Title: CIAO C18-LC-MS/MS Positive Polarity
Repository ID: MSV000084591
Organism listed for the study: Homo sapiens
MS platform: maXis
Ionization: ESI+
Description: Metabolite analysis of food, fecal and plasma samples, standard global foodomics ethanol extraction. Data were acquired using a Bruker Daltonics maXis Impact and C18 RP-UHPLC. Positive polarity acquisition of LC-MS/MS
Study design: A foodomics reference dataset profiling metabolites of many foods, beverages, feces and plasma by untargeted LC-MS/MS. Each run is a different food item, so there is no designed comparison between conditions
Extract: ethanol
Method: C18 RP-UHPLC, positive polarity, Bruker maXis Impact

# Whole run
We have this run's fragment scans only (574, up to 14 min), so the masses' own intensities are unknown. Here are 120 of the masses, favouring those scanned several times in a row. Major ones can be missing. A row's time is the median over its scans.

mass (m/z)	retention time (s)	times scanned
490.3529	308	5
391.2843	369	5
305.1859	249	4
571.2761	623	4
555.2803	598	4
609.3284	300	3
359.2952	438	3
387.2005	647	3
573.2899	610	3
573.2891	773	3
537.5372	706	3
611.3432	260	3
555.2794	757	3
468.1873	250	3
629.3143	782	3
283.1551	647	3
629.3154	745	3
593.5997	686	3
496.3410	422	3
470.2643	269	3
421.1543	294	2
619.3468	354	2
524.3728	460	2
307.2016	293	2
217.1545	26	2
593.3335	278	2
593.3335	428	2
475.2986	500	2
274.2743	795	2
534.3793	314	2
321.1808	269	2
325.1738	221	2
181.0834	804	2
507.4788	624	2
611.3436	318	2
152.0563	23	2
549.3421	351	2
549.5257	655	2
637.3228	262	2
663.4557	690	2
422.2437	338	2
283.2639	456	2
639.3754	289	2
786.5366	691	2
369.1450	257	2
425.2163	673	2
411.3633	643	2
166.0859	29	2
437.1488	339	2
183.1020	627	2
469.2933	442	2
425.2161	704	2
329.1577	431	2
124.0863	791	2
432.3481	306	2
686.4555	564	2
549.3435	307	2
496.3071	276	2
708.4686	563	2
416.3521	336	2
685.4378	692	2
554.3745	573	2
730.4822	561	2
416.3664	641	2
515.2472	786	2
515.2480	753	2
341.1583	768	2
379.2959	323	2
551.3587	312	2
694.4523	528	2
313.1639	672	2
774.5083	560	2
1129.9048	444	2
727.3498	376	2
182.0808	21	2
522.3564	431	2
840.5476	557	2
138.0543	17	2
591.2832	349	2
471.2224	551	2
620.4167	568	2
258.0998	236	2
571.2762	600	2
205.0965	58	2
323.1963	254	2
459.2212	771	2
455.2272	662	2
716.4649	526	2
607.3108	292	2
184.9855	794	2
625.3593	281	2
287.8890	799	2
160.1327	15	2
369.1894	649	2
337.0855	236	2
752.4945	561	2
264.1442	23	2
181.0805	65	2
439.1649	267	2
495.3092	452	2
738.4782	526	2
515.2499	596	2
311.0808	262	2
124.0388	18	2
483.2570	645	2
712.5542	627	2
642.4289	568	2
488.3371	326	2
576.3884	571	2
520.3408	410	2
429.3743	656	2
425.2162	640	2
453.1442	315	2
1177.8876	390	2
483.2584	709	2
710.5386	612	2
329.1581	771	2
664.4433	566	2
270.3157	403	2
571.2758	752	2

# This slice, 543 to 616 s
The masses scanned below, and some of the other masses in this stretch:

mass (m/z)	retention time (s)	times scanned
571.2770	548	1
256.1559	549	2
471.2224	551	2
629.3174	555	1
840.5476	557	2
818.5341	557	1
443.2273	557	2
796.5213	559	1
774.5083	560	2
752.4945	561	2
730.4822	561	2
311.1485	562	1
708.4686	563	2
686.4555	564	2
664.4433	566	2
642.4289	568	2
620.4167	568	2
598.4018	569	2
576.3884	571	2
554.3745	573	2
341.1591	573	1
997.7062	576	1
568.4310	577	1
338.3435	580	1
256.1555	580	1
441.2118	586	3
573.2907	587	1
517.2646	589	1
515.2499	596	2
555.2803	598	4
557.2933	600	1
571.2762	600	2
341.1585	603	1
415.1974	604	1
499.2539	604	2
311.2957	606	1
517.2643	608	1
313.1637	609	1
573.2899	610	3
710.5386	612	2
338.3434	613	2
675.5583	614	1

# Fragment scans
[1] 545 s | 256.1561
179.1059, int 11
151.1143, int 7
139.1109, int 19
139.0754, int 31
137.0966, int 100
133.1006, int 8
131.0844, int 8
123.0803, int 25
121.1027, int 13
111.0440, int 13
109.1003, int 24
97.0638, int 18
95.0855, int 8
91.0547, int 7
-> Ion formula C13H22NO4+; adduct and structure open. A better scan would help confirm this. (p = 0.91).
Assigned peaks:
m/z 179.1059 C11H15O2+ loss of C2H7NO2
m/z 139.1109 C9H15O+ loss of C4H7NO3
m/z 139.0754 C8H11O2+ loss of C5H11NO2
m/z 137.0966 C9H13O+ loss of C4H9NO3
m/z 133.1006 C10H13+ loss of C3H9NO4
m/z 131.0844 C10H11+
m/z 111.0440 C6H7O2+ loss of C7H15NO2
m/z 109.1003 C8H13+ loss of C5H9NO4
m/z 97.0638 C6H9O+ loss of C7H13NO3
m/z 95.0855 C7H11+ loss of C6H11NO4
m/z 91.0547 C7H7+ loss of C6H15NO4

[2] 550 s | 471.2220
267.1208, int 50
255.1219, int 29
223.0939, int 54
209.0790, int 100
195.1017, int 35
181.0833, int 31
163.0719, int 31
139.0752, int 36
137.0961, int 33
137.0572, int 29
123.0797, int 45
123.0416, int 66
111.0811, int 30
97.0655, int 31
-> Ranked ion formulas (unconfirmed): C21H36NaO10+, score 0.09.

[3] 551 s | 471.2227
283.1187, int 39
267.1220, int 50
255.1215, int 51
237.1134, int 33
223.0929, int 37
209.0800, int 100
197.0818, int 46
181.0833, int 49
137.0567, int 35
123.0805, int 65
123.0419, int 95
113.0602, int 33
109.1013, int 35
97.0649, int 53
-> Fragments with one fitting formula: 109.1013 C8H13+.

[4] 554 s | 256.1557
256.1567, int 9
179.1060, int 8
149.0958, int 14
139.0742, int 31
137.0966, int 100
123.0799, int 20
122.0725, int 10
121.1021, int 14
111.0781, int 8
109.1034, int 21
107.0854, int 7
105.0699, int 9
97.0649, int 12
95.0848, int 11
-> Ion formula C13H22NO4+; adduct and structure open. (p = 0.97).
Assigned peaks:
m/z 179.1060 C11H15O2+ loss of C2H7NO2
m/z 149.0958 C10H13O+ loss of C3H9NO3
m/z 139.0742 C8H11O2+ loss of C5H11NO2
m/z 137.0966 C9H13O+ loss of C4H9NO3
m/z 121.1021 C9H13+ loss of C4H9NO4
m/z 107.0854 C8H11+ loss of C5H11NO4
m/z 105.0699 C8H9+ loss of C5H13NO4
m/z 97.0649 C6H9O+ loss of C7H13NO3
m/z 95.0848 C7H11+ loss of C6H11NO4

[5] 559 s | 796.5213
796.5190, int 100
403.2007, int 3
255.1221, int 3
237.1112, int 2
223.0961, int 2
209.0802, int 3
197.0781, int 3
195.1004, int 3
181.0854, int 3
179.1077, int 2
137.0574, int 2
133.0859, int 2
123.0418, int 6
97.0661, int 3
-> Fragments with one fitting formula: 97.0661 C6H9O+.

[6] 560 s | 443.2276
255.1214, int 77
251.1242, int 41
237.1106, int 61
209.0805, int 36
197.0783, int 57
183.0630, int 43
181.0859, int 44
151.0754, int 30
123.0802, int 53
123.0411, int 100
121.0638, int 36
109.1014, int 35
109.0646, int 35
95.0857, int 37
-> C20H36NaO9+; most likely C20H36O9 as [M+Na]+. No structure assigned. (p = 0.71).
Assigned peaks:
m/z 251.1242 C12H20NaO4+ loss of C8H16O5
m/z 151.0754 C9H11O2+
m/z 109.1014 C8H13+
m/z 109.0646 C7H9O+
m/z 95.0857 C7H11+

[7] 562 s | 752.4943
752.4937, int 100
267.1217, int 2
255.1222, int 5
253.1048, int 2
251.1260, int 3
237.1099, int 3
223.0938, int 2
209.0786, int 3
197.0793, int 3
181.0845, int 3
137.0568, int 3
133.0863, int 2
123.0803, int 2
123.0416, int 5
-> Unknown.

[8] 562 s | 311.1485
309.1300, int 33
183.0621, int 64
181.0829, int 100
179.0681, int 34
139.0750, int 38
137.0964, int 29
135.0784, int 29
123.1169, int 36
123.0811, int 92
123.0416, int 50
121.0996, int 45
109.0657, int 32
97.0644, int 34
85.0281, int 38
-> Fragments with one fitting formula: 123.1169 C9H15+.

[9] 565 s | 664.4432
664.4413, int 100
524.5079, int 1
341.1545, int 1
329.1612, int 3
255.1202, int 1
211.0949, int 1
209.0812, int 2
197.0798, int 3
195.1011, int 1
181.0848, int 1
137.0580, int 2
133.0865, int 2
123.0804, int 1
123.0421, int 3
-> Ranked ion formulas (unconfirmed): C37H62NO9+, score 0.35.

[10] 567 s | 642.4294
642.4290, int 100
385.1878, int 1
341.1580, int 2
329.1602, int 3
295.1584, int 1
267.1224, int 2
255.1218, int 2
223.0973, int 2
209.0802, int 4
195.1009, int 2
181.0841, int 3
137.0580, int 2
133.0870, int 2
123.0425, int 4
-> Unknown.

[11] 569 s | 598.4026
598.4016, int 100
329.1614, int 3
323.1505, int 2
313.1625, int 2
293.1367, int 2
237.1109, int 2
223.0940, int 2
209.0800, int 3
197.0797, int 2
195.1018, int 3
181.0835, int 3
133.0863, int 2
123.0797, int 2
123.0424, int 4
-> No confident match or formula.

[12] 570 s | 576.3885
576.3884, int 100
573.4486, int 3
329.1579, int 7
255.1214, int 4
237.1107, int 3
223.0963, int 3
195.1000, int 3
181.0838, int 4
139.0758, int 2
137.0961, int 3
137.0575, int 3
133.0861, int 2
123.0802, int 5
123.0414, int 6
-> Unknown.

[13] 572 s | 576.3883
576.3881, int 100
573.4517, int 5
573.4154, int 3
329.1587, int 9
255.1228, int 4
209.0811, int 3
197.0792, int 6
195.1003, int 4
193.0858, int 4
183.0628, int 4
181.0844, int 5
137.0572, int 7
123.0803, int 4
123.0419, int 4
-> No confident match or formula.

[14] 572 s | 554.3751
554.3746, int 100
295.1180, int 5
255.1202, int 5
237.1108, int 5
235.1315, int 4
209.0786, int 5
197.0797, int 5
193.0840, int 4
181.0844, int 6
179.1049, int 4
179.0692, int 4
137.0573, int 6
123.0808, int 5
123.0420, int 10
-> No annotation.

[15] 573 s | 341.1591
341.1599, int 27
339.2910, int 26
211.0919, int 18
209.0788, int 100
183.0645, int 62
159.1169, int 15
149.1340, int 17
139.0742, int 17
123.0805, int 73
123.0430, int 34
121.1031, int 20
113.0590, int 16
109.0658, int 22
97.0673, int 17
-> Fragments with one fitting formula: 109.0658 C7H9O+.

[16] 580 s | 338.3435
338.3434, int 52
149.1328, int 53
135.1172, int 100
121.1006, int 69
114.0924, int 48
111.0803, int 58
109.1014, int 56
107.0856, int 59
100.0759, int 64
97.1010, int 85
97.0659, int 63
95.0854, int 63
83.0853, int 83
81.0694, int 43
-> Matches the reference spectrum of FA 22:1 amide: C22H43NO, ion [M+H]+. Belongs to fatty acid amide.
Assigned peaks:
m/z 338.3434 C22H44NO+ precursor
m/z 149.1328 C11H17+
m/z 135.1172 C10H15+
m/z 121.1006 C9H13+
m/z 114.0924 C6H12NO+
m/z 111.0803 C7H11O+
m/z 109.1014 C8H13+
m/z 107.0856 C8H11+
m/z 100.0759 C5H10NO+
m/z 97.1010 C7H13+
m/z 97.0659 C6H9O+
m/z 95.0854 C7H11+
m/z 83.0853 C6H11+
m/z 81.0694 C6H9+

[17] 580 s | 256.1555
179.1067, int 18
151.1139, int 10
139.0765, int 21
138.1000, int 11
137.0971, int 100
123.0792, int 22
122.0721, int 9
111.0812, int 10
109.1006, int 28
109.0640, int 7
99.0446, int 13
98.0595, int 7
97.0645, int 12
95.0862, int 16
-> Ion formula C13H22NO4+; adduct and structure open. (p = 0.97).
Assigned peaks:
m/z 179.1067 C11H15O2+ loss of C2H7NO2
m/z 139.0765 C8H11O2+ loss of C5H11NO2
m/z 137.0971 C9H13O+ loss of C4H9NO3
m/z 111.0812 C7H11O+ loss of C6H11NO3
m/z 109.1006 C8H13+ loss of C5H9NO4
m/z 109.0640 C7H9O+ loss of C6H13NO3
m/z 99.0446 C5H7O2+ loss of C8H15NO2
m/z 98.0595 C5H8NO+ loss of C8H14O3
m/z 97.0645 C6H9O+ loss of C7H13NO3
m/z 95.0862 C7H11+ loss of C6H11NO4

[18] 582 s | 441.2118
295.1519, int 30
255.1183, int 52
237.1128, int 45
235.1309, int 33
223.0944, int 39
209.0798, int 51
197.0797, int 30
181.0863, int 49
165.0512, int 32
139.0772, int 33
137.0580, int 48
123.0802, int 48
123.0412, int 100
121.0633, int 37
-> Precursor loses C6H10O4 to 295.1519.

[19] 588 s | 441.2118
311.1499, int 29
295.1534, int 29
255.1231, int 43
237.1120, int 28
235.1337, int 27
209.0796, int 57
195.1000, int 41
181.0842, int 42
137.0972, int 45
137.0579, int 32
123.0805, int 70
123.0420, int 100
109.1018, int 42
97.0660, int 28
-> Best ion formula, uncertain: C20H34NaO9+. A better scan would help confirm this. (p = 0.59).
Assigned peaks:
m/z 311.1499 C16H23O6+
m/z 235.1337 C14H19O3+
m/z 137.0972 C9H13O+
m/z 109.1018 C8H13+
m/z 97.0660 C6H9O+

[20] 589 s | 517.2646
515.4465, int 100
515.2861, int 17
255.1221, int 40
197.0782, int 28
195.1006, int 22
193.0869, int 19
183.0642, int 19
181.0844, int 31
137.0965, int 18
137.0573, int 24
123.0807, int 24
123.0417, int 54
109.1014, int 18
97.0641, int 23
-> Fragments with one fitting formula: 109.1014 C8H13+.

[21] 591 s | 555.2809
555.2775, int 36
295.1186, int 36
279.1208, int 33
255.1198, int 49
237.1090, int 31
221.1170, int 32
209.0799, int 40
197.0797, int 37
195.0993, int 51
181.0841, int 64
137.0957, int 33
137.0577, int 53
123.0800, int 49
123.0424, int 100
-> Ranked ion formulas (unconfirmed): C28H43O11+, score 0.29.

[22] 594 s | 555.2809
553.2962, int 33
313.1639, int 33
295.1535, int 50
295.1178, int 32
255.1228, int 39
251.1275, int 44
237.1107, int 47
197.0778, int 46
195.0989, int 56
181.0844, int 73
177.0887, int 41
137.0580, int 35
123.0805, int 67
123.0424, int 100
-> Ranked ion formulas (unconfirmed): C28H43O11+, score 0.34.

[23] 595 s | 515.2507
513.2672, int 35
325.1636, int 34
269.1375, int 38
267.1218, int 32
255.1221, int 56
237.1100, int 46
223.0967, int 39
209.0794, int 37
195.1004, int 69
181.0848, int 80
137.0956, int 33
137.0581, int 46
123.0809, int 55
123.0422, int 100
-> Best ion formula, uncertain: C21H35N6O9+. The call may need more than this one scan. (p = 0.75).
Assigned peaks:
m/z 137.0956 C9H13O+

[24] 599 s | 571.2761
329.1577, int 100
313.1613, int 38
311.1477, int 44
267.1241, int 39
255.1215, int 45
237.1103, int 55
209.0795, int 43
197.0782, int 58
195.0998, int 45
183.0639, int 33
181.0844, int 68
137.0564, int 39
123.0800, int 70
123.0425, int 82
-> Ranked ion formulas (unconfirmed): C28H43O12+, score 0.30.

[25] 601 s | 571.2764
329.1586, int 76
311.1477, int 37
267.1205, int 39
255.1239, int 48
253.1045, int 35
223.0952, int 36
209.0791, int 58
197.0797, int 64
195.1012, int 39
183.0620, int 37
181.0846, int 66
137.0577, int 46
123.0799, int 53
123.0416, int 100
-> Not annotated.

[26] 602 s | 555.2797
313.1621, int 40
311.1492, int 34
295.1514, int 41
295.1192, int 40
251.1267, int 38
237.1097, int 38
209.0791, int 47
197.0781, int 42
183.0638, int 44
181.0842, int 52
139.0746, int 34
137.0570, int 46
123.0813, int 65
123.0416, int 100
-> No confident match or formula.

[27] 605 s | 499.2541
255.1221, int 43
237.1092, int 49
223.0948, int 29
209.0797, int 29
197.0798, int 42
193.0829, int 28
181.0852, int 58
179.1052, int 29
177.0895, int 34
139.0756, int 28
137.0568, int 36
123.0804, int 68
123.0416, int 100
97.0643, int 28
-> Best ion formula, uncertain: C23H40NaO10+. (p = 0.56).
Assigned peaks:
m/z 193.0829 C9H14NaO3+
m/z 139.0756 C8H11O2+
m/z 97.0643 C6H9O+

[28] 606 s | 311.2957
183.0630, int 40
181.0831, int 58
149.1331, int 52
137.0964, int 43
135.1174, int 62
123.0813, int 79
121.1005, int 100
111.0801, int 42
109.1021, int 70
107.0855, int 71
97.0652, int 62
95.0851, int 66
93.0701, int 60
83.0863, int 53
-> Ion formula C20H39O2+; adduct and structure open. (p = 0.97).
Assigned peaks:
m/z 149.1331 C11H17+
m/z 137.0964 C9H13O+
m/z 135.1174 C10H15+
m/z 121.1005 C9H13+
m/z 111.0801 C7H11O+
m/z 109.1021 C8H13+
m/z 107.0855 C8H11+
m/z 97.0652 C6H9O+
m/z 95.0851 C7H11+
m/z 93.0701 C7H9+
m/z 83.0863 C6H11+

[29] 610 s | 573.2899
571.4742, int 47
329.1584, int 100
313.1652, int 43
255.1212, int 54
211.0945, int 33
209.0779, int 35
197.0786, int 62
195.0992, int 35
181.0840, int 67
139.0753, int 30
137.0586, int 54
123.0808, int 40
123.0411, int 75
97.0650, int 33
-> Ranked ion formulas (unconfirmed): C26H46NaO12+, score 0.09.

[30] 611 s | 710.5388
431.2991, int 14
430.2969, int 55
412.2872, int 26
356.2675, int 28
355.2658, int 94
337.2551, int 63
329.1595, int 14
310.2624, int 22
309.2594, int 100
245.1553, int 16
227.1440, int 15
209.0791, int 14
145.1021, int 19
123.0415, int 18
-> C44H72NO6+; most likely C44H71NO6 as [M+H]+. No structure assigned. (p = 0.84).
Assigned peaks:
m/z 430.2969 C26H40NO4+
m/z 412.2872 C26H38NO3+
m/z 355.2658 C24H35O2+
m/z 309.2594 C23H33+
m/z 245.1553 C16H21O2+
m/z 227.1440 C16H19O+
m/z 145.1021 C11H13+
Candidates for C44H71NO6 [M+H]+, with the chance of each:
CCCCCC=CCC=CCCCCCCCC(=O)OC1CCC2(C)C(CCC3C2CC(=O)C2(C)C(C(C)CCC(=O)NCC(=O)O)CCC32)C1 (in silico), p=18%
other, p=82%

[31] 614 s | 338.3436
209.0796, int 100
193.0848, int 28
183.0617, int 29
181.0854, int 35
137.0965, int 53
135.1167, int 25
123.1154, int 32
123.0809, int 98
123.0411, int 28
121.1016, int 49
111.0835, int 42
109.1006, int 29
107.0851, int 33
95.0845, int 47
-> Best ion formula, uncertain: C22H44NO+. (p = 0.67).
Assigned peaks:
m/z 137.0965 C9H13O+
m/z 135.1167 C10H15+
m/z 123.1154 C9H15+
m/z 121.1016 C9H13+
m/z 109.1006 C8H13+
m/z 107.0851 C8H11+
m/z 95.0845 C7H11+

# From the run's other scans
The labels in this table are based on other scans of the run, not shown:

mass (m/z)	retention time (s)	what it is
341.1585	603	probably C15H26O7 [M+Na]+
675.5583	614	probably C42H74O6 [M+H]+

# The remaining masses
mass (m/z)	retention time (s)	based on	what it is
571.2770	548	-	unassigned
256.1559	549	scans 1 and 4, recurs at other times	probably C13H22NO4+ (perhaps background, or a peak's tail)
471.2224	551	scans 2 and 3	unassigned
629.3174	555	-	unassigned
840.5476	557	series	likely an ethoxylated polymer, one of a series 44.026 Da apart in neutral mass
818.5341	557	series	likely an ethoxylated polymer, one of a series 44.026 Da apart in neutral mass
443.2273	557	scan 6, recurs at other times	probably C20H36O9 [M+Na]+ (perhaps background, or a peak's tail)
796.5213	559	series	likely an ethoxylated polymer, one of a series 44.026 Da apart in neutral mass
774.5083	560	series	likely an ethoxylated polymer, one of a series 44.026 Da apart in neutral mass
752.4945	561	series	likely an ethoxylated polymer, one of a series 44.026 Da apart in neutral mass
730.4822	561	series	likely an ethoxylated polymer, one of a series 44.026 Da apart in neutral mass
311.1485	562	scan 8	unassigned
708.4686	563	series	likely an ethoxylated polymer, one of a series 44.026 Da apart in neutral mass
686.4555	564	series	likely an ethoxylated polymer, one of a series 44.026 Da apart in neutral mass
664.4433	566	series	likely an ethoxylated polymer, one of a series 44.026 Da apart in neutral mass
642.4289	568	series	likely an ethoxylated polymer, one of a series 44.026 Da apart in neutral mass
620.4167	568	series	likely an ethoxylated polymer, one of a series 44.026 Da apart in neutral mass
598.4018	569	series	likely an ethoxylated polymer, one of a series 44.026 Da apart in neutral mass
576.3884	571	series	likely an ethoxylated polymer, one of a series 44.026 Da apart in neutral mass
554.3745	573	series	likely an ethoxylated polymer, one of a series 44.026 Da apart in neutral mass
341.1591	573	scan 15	unassigned
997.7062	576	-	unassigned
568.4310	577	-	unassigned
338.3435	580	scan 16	putatively FA 22:1 amide, C22H43NO [M+H]+, usually a lab contaminant
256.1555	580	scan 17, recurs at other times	C13H22NO4+ (perhaps background, or a peak's tail)
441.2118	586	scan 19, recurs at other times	tentatively C20H34NaO9+ (perhaps background, or a peak's tail)
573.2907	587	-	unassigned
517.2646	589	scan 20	unassigned
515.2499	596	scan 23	tentatively C21H35N6O9+
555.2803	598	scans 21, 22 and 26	unassigned
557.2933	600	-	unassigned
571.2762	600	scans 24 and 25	unassigned
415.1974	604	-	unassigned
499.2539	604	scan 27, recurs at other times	tentatively C23H40NaO10+ (perhaps background, or a peak's tail)
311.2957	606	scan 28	C20H39O2+
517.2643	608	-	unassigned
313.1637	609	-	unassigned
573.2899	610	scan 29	unassigned
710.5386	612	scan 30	probably C44H71NO6 [M+H]+
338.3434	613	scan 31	tentatively C22H44NO+